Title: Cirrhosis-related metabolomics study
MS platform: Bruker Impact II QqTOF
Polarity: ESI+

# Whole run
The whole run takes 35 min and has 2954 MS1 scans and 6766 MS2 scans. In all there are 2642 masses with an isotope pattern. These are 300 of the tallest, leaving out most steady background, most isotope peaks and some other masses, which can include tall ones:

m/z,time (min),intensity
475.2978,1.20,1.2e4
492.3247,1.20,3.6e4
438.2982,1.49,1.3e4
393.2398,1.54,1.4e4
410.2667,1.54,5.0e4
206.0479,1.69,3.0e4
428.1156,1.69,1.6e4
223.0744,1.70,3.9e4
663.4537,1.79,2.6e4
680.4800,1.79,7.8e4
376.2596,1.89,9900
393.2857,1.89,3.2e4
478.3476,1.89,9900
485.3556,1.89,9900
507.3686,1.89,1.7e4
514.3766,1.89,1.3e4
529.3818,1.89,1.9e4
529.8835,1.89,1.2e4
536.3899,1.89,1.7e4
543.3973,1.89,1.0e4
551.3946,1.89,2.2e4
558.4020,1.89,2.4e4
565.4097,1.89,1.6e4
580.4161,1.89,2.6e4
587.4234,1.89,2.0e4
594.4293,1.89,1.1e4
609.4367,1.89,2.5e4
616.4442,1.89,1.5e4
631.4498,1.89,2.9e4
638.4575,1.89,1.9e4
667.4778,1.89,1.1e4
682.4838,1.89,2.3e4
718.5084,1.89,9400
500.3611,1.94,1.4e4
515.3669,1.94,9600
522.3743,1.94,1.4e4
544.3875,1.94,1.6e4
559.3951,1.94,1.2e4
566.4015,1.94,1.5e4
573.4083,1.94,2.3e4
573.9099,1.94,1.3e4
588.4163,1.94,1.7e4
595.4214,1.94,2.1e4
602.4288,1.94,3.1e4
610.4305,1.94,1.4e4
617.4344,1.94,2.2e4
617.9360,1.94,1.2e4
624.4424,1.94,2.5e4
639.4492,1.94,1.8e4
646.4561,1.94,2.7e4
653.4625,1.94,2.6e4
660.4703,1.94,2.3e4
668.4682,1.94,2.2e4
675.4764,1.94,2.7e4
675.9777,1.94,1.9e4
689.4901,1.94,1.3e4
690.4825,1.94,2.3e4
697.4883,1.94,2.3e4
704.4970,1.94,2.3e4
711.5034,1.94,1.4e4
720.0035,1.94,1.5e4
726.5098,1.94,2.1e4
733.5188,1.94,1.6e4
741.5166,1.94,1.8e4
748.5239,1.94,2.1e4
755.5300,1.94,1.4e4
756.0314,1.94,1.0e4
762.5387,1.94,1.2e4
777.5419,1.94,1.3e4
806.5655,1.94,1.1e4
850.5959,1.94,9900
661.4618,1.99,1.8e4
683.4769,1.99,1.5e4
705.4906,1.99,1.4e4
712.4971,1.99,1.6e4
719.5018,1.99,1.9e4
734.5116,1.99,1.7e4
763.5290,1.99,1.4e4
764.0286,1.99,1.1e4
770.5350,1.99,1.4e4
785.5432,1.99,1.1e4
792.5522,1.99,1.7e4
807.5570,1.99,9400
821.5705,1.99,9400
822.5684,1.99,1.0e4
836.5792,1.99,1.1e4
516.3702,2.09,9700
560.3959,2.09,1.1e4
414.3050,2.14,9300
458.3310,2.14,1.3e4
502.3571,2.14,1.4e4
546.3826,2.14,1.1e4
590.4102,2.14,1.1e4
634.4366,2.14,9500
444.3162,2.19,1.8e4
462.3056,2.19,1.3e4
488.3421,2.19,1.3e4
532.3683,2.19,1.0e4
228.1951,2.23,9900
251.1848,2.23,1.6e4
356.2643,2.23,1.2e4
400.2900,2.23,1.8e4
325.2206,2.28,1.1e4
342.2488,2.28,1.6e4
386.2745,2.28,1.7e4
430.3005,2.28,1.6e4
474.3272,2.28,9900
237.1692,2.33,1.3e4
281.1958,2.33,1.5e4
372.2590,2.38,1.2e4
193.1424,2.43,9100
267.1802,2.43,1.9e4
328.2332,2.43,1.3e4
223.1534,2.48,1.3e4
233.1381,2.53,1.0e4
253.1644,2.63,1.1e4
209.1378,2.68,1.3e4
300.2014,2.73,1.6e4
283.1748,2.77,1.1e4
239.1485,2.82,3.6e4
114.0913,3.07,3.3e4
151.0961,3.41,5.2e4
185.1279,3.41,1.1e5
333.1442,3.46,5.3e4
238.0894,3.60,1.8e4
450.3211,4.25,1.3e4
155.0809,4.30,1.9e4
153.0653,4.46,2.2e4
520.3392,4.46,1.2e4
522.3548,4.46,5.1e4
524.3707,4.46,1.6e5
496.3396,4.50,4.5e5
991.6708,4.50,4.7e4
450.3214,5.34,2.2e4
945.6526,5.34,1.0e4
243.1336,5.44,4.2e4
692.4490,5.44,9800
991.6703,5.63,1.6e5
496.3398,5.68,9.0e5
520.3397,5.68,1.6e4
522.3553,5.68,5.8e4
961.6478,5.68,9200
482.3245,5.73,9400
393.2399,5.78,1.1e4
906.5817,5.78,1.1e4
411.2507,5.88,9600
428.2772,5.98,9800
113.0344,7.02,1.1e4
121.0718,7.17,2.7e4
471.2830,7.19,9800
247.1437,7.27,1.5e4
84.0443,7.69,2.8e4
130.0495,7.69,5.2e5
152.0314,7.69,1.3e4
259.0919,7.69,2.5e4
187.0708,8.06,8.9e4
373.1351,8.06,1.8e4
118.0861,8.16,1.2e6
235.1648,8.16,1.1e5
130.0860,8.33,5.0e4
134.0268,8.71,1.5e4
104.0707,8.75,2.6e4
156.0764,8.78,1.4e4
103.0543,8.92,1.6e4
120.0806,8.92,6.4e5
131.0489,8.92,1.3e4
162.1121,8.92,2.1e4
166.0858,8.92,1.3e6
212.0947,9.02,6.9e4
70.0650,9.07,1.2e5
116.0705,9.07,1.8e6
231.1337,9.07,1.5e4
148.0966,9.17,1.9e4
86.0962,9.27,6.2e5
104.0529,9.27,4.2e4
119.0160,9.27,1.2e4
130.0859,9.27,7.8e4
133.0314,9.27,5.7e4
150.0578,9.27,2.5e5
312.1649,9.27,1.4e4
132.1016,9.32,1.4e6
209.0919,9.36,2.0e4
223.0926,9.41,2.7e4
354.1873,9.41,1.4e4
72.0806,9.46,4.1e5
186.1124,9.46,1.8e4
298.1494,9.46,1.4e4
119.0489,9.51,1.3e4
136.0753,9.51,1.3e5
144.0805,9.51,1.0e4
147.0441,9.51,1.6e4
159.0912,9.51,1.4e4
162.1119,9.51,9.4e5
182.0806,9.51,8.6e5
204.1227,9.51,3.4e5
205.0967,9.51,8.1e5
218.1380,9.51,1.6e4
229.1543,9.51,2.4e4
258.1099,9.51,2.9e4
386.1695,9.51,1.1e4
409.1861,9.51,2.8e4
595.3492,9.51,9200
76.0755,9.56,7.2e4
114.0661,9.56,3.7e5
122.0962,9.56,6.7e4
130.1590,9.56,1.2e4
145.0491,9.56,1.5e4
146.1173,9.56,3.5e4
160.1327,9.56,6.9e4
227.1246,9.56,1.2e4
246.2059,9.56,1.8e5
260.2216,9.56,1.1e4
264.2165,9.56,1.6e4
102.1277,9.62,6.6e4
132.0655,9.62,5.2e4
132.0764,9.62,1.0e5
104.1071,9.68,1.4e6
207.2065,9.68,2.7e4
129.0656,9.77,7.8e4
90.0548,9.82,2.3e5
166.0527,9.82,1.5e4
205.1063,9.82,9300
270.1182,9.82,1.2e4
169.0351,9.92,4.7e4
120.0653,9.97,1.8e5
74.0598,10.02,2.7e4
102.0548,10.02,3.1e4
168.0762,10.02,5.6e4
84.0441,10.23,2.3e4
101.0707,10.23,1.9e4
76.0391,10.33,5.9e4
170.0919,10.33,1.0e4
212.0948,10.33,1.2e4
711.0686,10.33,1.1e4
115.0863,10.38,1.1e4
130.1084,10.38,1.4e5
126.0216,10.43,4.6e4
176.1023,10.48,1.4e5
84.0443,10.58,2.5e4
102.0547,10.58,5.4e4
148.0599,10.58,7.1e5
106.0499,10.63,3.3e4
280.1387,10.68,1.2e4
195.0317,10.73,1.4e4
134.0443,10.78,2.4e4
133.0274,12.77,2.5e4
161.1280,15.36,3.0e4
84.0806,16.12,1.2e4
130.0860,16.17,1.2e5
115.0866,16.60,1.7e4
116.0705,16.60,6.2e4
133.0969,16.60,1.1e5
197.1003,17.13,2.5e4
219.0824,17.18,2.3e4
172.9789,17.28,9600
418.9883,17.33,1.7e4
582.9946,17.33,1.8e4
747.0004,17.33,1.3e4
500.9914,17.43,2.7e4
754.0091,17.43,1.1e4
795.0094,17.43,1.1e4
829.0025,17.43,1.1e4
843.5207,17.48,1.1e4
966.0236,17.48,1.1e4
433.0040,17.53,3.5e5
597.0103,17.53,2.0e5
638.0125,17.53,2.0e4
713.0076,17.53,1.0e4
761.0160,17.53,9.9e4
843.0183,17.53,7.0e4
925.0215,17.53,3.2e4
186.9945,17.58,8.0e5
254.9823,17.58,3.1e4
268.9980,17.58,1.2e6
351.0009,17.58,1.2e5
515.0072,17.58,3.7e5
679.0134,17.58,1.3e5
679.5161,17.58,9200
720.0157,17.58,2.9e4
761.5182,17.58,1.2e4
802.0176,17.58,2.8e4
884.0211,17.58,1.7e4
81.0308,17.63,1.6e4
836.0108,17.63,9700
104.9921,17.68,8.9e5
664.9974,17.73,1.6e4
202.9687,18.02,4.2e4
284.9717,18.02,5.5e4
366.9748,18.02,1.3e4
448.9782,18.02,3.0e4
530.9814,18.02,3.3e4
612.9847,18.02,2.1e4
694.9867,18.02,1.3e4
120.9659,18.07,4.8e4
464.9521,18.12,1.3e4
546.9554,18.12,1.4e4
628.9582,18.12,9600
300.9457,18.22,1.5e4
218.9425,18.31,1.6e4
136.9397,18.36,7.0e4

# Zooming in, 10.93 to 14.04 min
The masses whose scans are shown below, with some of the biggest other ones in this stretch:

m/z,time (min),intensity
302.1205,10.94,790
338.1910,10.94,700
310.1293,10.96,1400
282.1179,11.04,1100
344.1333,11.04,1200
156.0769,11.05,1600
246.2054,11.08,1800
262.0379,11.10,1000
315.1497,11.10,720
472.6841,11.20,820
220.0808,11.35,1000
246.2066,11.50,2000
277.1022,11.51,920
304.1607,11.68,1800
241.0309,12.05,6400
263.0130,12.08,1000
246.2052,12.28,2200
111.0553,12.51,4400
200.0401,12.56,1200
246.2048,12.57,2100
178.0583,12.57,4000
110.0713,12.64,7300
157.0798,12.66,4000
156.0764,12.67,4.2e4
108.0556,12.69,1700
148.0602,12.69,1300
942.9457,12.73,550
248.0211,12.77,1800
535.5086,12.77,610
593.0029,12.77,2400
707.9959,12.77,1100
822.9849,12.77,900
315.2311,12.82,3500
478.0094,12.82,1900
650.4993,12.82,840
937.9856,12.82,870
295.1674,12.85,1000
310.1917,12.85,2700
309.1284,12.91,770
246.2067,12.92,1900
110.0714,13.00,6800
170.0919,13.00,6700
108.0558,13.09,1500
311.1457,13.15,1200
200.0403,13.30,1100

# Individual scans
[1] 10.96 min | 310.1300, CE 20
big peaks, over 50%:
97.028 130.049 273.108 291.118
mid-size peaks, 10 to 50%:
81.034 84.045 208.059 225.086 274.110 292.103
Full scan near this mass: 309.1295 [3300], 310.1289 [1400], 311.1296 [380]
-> Tentative composition C11H21N2O8+. What was isolated is the M+1 isotope of that ion. Confidence 0.62.

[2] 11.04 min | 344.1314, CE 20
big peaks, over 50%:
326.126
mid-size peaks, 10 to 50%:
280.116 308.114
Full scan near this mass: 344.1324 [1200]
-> C15H22NO8+; most likely C15H21NO8 as [M+H]+. No structure assigned. This scan alone may not settle the call. Confidence 0.88.
Ranked candidates for C15H21NO8 [M+H]+: N-Fructosyl tyrosine, O=C(O)C(Cc1ccc(O)cc1)NCC1(O)OC(CO)C(O)C1O: 0.07; N-(1-deoxy-fructopyranos-1-yl)-tyrosine betaine, O=C(O)C(Cc1ccc(O)cc1)NCC1(O)OCC(O)C(O)C1O: 0.07; not listed: 0.86

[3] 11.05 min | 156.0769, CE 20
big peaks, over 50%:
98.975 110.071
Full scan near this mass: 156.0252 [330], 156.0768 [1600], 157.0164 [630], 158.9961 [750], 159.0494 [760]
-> histidine, NC(Cc1c[nH]cn1)C(=O)O or a close isomer (C6H9N3O2, [M+H]+). Confidence 0.93. Likely class: Carboxylic acids and derivatives.
Ranked candidates for C6H9N3O2 [M+H]+: histidine, NC(Cc1c[nH]cn1)C(=O)O: 0.47; not listed: 0.53

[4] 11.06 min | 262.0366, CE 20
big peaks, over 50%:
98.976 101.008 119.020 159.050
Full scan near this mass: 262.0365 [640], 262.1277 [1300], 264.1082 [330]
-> Tentative composition C9H12NO6S+. Confidence 0.83. Likely class: Carboxylic acids and derivatives. This scan alone may not settle the call. The spectrum may be mixed.

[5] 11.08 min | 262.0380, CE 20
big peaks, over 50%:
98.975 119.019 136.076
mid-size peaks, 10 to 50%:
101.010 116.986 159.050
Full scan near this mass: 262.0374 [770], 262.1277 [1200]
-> [M+H]+ of C9H11NO6S; best candidate, uncertain: tyrosine O-sulfate, NC(Cc1ccc(OS(=O)(=O)O)cc1)C(=O)O. Confidence 0.58. Likely class: Carboxylic acids and derivatives. This scan alone may not settle the call. The spectrum may be mixed.
Ranked candidates for C9H11NO6S [M+H]+: tyrosine O-sulfate, NC(Cc1ccc(OS(=O)(=O)O)cc1)C(=O)O: 0.58; not listed: 0.42

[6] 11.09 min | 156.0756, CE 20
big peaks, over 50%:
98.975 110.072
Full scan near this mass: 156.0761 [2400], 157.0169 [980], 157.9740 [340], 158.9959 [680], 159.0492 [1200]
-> histidine, NC(Cc1c[nH]cn1)C(=O)O or a close isomer (C6H9N3O2, [M+H]+). Confidence 0.93. Likely class: Carboxylic acids and derivatives.
Ranked candidates for C6H9N3O2 [M+H]+: histidine, NC(Cc1c[nH]cn1)C(=O)O: 0.47; not listed: 0.53

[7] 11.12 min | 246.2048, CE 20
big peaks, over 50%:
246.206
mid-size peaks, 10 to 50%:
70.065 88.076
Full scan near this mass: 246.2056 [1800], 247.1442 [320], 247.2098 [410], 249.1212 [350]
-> Ion formula C13H28NO3+; adduct and structure open. This scan alone may not settle the call. Confidence 0.94.
Ranked candidates for C13H27NO3 [M+H]+: N-(1,3-dihydroxybutan-2-yl)nonanamide, CCCCCCCCC(=O)NC(CO)C(C)O: 0.10; not listed: 0.90

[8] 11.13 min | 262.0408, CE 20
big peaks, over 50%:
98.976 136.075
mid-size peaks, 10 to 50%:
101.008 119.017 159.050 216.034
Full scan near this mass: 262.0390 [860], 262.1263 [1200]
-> Fragment formulas: 216.034 C8H10NO4S+, 136.075 C8H10NO+, 119.017 C4H7O2S+, 98.976 H3O4S+. [M+H]+ of C9H11NO6S; best candidate, uncertain: tyrosine O-sulfate, NC(Cc1ccc(OS(=O)(=O)O)cc1)C(=O)O. Confidence 0.63. Likely class: Carboxylic acids and derivatives. The spectrum may be mixed.
Ranked candidates for C9H11NO6S [M+H]+: tyrosine O-sulfate, NC(Cc1ccc(OS(=O)(=O)O)cc1)C(=O)O: 0.63; not listed: 0.37

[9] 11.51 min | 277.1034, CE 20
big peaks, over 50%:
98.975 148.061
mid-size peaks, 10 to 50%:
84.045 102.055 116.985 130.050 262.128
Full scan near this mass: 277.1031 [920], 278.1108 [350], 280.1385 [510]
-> Ion formula C10H17N2O7+; adduct and structure open. Confidence 0.97. Likely class: Carboxylic acids and derivatives.

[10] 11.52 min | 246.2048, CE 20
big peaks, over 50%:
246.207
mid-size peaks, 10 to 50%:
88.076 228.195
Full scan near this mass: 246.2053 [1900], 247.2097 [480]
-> Ion formula C13H28NO3+; adduct and structure open. Confidence 0.95.
Ranked candidates for C13H27NO3 [M+H]+: N,N-bis(2-hydroxyethyl)nonanamide, CCCCCCCCC(=O)N(CCO)CCO: 0.12; not listed: 0.88

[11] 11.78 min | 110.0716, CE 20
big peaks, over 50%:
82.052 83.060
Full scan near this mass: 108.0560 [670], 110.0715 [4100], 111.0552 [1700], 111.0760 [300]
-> This mass peaks at the same time as that of scan 6, which has this ion among its fragments, so it may be a piece broken off in the ion source. From this scan alone: C5H8N3+; most likely C5H7N3 as [M+H]+. No structure assigned. This scan alone may not settle the call. Confidence 0.79.

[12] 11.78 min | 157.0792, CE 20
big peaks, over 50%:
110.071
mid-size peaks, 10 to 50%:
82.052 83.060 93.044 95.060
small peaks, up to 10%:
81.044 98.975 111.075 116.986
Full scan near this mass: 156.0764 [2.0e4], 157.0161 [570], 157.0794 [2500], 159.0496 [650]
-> Likely histidine, NC(Cc1c[nH]cn1)C(=O)O (C6H9N3O2, [M+H]+). Confidence 0.79. Likely class: Carboxylic acids and derivatives. What was isolated is the M+1 isotope of that ion.

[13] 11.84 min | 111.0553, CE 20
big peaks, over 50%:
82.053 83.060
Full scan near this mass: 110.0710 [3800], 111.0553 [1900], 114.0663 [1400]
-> Likely Imidazole-4-acetaldehyde, O=CCc1c[nH]cn1 (C5H6N2O, [M+H]+). Confidence 0.82. Likely class: Azoles.
Ranked candidates for C5H6N2O [M+H]+: Imidazole-4-acetaldehyde, O=CCc1c[nH]cn1: 0.82; not listed: 0.18

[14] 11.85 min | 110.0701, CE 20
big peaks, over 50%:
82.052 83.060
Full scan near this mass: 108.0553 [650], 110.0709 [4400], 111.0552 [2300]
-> This mass peaks at the same time as that of scan 6, whose fragments include this mass, so it may be a piece broken off in the ion source. Going by this scan only: C5H8N3+; most likely C5H7N3 as [M+H]+. No structure assigned. This scan alone may not settle the call. Confidence 0.91.

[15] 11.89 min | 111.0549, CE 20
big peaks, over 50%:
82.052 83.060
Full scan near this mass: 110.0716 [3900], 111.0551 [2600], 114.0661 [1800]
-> Likely Imidazole-4-acetaldehyde, O=CCc1c[nH]cn1 (C5H6N2O, [M+H]+). Confidence 0.82. Likely class: Azoles.
Ranked candidates for C5H6N2O [M+H]+: Imidazole-4-acetaldehyde, O=CCc1c[nH]cn1: 0.82; not listed: 0.18

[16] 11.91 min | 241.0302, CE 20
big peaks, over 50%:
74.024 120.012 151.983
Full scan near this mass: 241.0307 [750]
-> Cystine, NC(CSSCC(N)C(=O)O)C(=O)O; C6H12N2O4S2, [M+H]+. No standard was run. Confidence 0.93. Likely class: Carboxylic acids and derivatives.
Ranked candidates for C6H12N2O4S2 [M+H]+: Cystine, NC(CSSCC(N)C(=O)O)C(=O)O: 0.93; not listed: 0.07

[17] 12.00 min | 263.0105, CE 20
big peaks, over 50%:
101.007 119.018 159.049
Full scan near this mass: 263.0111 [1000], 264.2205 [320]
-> Elutes with scan 16, and the two masses fit one molecule, C6H12N2O4S2, as [M+H]+ there and [M+Na]+ here. Likely Cystine, NC(CSSCC(N)C(=O)O)C(=O)O (C6H12N2O4S2, [M+Na]+). Confidence 0.85. Likely class: Carboxylic acids and derivatives. Another ion of the same compound would help confirm this.

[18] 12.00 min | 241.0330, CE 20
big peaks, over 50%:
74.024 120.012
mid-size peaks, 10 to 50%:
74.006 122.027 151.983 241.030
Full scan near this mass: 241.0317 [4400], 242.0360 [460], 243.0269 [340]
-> Likely Cystine, NC(CSSCC(N)C(=O)O)C(=O)O (C6H12N2O4S2, [M+H]+). Confidence 0.83. Likely class: Carboxylic acids and derivatives. This scan alone may not settle the call.
Ranked candidates for C6H12N2O4S2 [M+H]+: Cystine, NC(CSSCC(N)C(=O)O)C(=O)O: 0.83; not listed: 0.17

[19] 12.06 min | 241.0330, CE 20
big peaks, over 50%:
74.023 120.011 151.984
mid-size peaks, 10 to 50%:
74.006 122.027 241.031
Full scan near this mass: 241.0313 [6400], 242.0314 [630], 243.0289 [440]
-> Likely Cystine, NC(CSSCC(N)C(=O)O)C(=O)O (C6H12N2O4S2, [M+H]+). Confidence 0.81. Likely class: Carboxylic acids and derivatives. This scan alone may not settle the call.
Ranked candidates for C6H12N2O4S2 [M+H]+: Cystine, NC(CSSCC(N)C(=O)O)C(=O)O: 0.81; not listed: 0.19

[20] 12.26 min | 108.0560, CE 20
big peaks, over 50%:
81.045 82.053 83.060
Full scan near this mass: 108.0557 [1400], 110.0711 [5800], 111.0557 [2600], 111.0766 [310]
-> Ion formula C5H6N3+; adduct and structure open. This scan alone may not settle the call. Confidence 0.97.

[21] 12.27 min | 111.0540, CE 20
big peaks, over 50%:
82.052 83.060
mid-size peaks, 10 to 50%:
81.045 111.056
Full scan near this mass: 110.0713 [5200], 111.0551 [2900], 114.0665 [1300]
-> Peaks explained: 83.060 C4H7N2+, 81.045 C4H5N2+. C5H7N2O+; most likely C5H6N2O as [M+H]+. No structure assigned. Confidence 0.88.
Ranked candidates for C5H6N2O [M+H]+: Imidazole-4-acetaldehyde, O=CCc1c[nH]cn1: 0.35; not listed: 0.65

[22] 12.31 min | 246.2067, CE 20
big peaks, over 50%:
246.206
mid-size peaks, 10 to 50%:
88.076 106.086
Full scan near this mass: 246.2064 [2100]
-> Ion formula C13H28NO3+; adduct and structure open. This scan alone may not settle the call. Confidence 0.96.

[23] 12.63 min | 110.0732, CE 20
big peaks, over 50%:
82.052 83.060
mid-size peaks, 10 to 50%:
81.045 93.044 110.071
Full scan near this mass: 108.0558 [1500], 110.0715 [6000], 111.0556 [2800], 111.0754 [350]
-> This mass peaks at the same time as that of scan 6, which has this ion among its fragments, so it may be a piece formed before the scan. From this scan alone: Fragments: 93.044 C5H5N2+, 83.060 C4H7N2+, 81.045 C4H5N2+. C5H8N3+; most likely C5H7N3 as [M+H]+. No structure assigned. Confidence 0.85.

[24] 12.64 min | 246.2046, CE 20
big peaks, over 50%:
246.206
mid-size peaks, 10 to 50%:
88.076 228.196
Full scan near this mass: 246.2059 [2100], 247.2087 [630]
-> Ion formula C13H28NO3+; adduct and structure open. This scan alone may not settle the call. Confidence 0.93.
Ranked candidates for C13H27NO3 [M+H]+: N,N-bis(2-hydroxyethyl)nonanamide, CCCCCCCCC(=O)N(CCO)CCO: 0.10; not listed: 0.90

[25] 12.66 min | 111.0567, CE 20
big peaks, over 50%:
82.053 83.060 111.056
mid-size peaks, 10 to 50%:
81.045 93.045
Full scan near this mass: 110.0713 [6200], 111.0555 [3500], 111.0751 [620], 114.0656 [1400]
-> Assigned product ions: 93.045 C5H5N2+, 83.060 C4H7N2+, 81.045 C4H5N2+. C5H7N2O+; most likely C5H6N2O as [M+H]+. No structure assigned. Confidence 0.88. Likely class: Azoles.
Ranked candidates for C5H6N2O [M+H]+: Imidazole-4-acetaldehyde, O=CCc1c[nH]cn1: 0.48; not listed: 0.52

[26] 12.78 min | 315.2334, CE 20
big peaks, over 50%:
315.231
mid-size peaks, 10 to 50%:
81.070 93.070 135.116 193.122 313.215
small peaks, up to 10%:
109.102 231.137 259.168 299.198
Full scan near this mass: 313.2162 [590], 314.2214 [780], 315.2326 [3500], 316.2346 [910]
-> [M+H]+ of C21H30O2; a weak lead is Cannabidiol, C=C(C)C1CCC(C)=CC1c1c(O)cc(CCCCC)cc1O or something close to it. This scan alone may not settle the call. Confidence 0.55.
Ranked candidates for C21H30O2 [M+H]+: delta-8-tetrahydrocannabinol, CCCCCc1cc(O)c2c(c1)OC(C)(C)C1CC=C(C)CC21: 0.15; Cannabidiol, C=C(C)C1CCC(C)=CC1c1c(O)cc(CCCCC)cc1O: 0.15; Abnormal cannabidiol, C=C(C)C1CCC(C)=CC1c1c(O)cc(O)cc1CCCCC: 0.04; not listed: 0.66

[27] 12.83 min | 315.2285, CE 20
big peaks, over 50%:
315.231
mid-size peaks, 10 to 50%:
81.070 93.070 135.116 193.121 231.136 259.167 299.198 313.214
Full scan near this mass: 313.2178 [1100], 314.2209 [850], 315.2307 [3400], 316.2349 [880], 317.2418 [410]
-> C21H31O2+; most likely C21H30O2 as [M+H]+. No structure assigned. Confidence 0.96. Likely class: Prenol lipids.

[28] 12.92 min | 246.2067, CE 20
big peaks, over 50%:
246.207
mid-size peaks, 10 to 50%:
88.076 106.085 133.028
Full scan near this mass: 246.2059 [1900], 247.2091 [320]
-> Tentative composition C13H28NO3+. This scan alone may not settle the call. Confidence 0.88.

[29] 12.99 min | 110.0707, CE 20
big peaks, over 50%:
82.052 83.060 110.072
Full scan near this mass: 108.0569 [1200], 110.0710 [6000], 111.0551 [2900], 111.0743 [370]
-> C5H8N3+; most likely C5H7N3 as [M+H]+. No structure assigned. This scan alone may not settle the call. Confidence 0.91.

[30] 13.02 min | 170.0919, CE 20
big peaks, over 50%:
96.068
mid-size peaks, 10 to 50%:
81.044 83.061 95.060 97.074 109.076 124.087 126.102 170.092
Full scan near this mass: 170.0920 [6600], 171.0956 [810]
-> Assigned product ions: 126.102 C6H12N3+, 124.087 C6H10N3+, 109.076 C6H9N2+, 95.060 C5H7N2+. C7H12N3O2+; most likely C7H11N3O2 as [M+H]+. No structure assigned. Confidence 0.90.
Ranked candidates for C7H11N3O2 [M+H]+: 1-Methyl-L-histidine, Cn1cnc(CC(N)C(=O)O)c1: 0.30; 3-methylhistidine, Cn1cncc1CC(N)C(=O)O: 0.12; not listed: 0.58

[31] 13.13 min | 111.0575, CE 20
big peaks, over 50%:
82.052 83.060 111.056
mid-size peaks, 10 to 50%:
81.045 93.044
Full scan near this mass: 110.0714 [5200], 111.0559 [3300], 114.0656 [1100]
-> Assigned ions: 93.044 C5H5N2+, 83.060 C4H7N2+, 81.045 C4H5N2+. C5H7N2O+; most likely C5H6N2O as [M+H]+. No structure assigned. Confidence 0.88. Likely class: Azoles.
Ranked candidates for C5H6N2O [M+H]+: Imidazole-4-acetaldehyde, O=CCc1c[nH]cn1: 0.30; not listed: 0.70

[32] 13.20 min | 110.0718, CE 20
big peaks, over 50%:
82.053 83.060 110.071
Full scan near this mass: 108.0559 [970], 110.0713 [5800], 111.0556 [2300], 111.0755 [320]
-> C5H8N3+; most likely C5H7N3 as [M+H]+. No structure assigned. This scan alone may not settle the call. Confidence 0.91.

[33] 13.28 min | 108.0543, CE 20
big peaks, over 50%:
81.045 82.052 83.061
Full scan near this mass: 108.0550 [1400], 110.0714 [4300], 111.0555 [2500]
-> Ion formula C5H6N3+; adduct and structure open. Confidence 0.99.

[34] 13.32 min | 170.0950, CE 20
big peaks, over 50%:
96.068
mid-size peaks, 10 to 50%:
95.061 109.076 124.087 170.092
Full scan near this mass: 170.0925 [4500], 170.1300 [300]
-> C7H12N3O2+; most likely C7H11N3O2 as [M+H]+. No structure assigned. Confidence 0.81.
Ranked candidates for C7H11N3O2 [M+H]+: 3-methylhistidine, Cn1cncc1CC(N)C(=O)O: 0.18; 1-Methyl-L-histidine, Cn1cnc(CC(N)C(=O)O)c1: 0.16; Ipronidazole, CC(C)c1ncc([N+](=O)[O-])n1C: 0.05; not listed: 0.61

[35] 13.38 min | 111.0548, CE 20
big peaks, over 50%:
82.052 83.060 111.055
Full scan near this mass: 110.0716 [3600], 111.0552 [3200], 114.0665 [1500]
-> Likely Imidazole-4-acetaldehyde, O=CCc1c[nH]cn1 (C5H6N2O, [M+H]+). Confidence 0.82. Likely class: Azoles.
Ranked candidates for C5H6N2O [M+H]+: Imidazole-4-acetaldehyde, O=CCc1c[nH]cn1: 0.82; not listed: 0.18

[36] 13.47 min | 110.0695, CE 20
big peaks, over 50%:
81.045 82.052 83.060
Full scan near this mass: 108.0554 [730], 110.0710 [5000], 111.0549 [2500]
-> Assigned product ions: 83.060 C4H7N2+, 81.045 C4H5N2+. C5H8N3+; most likely C5H7N3 as [M+H]+. No structure assigned. Confidence 0.87.

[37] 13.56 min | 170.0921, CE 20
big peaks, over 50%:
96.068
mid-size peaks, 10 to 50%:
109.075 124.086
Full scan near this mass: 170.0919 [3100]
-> [M+H]+ of C7H11N3O2; best candidate, uncertain: 3-methylhistidine, Cn1cncc1CC(N)C(=O)O. Confidence 0.55. Likely class: Carboxylic acids and derivatives. This scan alone may not settle the call.
Ranked candidates for C7H11N3O2 [M+H]+: 3-methylhistidine, Cn1cncc1CC(N)C(=O)O: 0.55; 1-Methyl-L-histidine, Cn1cnc(CC(N)C(=O)O)c1: 0.17; not listed: 0.28

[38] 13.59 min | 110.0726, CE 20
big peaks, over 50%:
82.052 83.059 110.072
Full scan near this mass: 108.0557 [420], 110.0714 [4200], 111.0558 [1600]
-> Tentative composition C5H8N3+. Confidence 0.69.

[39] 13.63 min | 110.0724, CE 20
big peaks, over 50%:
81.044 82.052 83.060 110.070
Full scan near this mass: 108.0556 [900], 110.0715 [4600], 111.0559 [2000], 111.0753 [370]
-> Fragments: 83.060 C4H7N2+, 81.044 C4H5N2+. C5H8N3+; most likely C5H7N3 as [M+H]+. No structure assigned. Confidence 0.85.

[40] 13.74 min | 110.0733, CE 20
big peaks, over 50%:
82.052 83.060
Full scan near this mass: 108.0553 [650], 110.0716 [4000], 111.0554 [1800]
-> Tentative composition C5H8N3+. Confidence 0.69.

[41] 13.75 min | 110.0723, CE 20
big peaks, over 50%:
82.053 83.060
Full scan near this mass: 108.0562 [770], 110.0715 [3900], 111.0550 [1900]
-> Tentative composition C5H8N3+. Confidence 0.69.

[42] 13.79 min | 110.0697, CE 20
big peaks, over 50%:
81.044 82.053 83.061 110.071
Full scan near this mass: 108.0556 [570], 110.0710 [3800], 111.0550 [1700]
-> C5H8N3+; most likely C5H7N3 as [M+H]+. No structure assigned. Confidence 0.87.

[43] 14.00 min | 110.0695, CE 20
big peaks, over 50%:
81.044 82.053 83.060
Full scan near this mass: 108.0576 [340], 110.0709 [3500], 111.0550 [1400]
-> C5H8N3+; most likely C5H7N3 as [M+H]+. No structure assigned. Confidence 0.87.

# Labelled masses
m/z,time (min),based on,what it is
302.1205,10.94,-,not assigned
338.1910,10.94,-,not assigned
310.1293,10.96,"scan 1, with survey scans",probably an isotope peak of 309.1289
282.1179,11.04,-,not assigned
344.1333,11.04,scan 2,probably C15H21NO8 [M+H]+
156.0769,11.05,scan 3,"histidine or an isomer, C6H9N3O2 [M+H]+"
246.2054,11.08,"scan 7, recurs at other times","probably C13H28NO3+ (perhaps background, or a peak's tail)"
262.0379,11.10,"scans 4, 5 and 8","tentatively tyrosine O-sulfate, C9H11NO6S [M+H]+ (the spectrum may be mixed)"
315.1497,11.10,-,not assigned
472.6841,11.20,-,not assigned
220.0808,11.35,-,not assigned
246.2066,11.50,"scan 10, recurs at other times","C13H28NO3+ (perhaps background, or a peak's tail)"
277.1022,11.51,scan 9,C10H17N2O7+
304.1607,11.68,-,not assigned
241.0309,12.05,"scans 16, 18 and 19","Cystine, C6H12N2O4S2 [M+H]+"
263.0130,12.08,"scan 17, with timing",probably [M+Na]+ of the molecule that gives 241.0309 (Cystine)
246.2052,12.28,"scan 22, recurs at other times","probably C13H28NO3+ (perhaps background, or a peak's tail)"
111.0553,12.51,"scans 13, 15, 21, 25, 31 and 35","likely Imidazole-4-acetaldehyde, C5H6N2O [M+H]+"
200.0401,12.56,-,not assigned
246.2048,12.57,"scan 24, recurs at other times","probably C13H28NO3+ (perhaps background, or a peak's tail)"
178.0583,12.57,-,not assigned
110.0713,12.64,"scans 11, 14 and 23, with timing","C5H8N3+, probably an in-source fragment of the molecule that gives 156.0764 (histidine or an isomer)"
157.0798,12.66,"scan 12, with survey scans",probably an isotope peak of 156.0764
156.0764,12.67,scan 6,"histidine or an isomer, C6H9N3O2 [M+H]+"
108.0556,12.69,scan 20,probably C5H6N3+
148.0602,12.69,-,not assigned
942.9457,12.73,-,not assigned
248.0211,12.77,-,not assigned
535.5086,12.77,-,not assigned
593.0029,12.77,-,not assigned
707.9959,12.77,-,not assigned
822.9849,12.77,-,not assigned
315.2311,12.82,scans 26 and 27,"tentatively Cannabidiol or an isomer, C21H30O2 [M+H]+"
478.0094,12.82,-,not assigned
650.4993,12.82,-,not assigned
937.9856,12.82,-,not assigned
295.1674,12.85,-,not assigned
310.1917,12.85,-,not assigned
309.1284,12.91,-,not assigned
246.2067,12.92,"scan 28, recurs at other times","tentatively C13H28NO3+ (perhaps background, or a peak's tail)"
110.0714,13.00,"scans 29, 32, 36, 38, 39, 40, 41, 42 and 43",probably C5H7N3 [M+H]+
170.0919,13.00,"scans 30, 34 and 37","tentatively 3-methylhistidine, C7H11N3O2 [M+H]+"
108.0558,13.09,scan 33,C5H6N3+
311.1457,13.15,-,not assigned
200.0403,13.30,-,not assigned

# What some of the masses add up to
- At 12.05 min, 2 masses probably come from one molecule, Cystine (C6H12N2O4S2): 241.0309 [M+H]+ and 263.0130 [M+Na]+.
- At 12.67 min, 2 masses probably come from one molecule, histidine or an isomer (C6H9N3O2): 156.0764 [M+H]+ and 110.0713 fragment.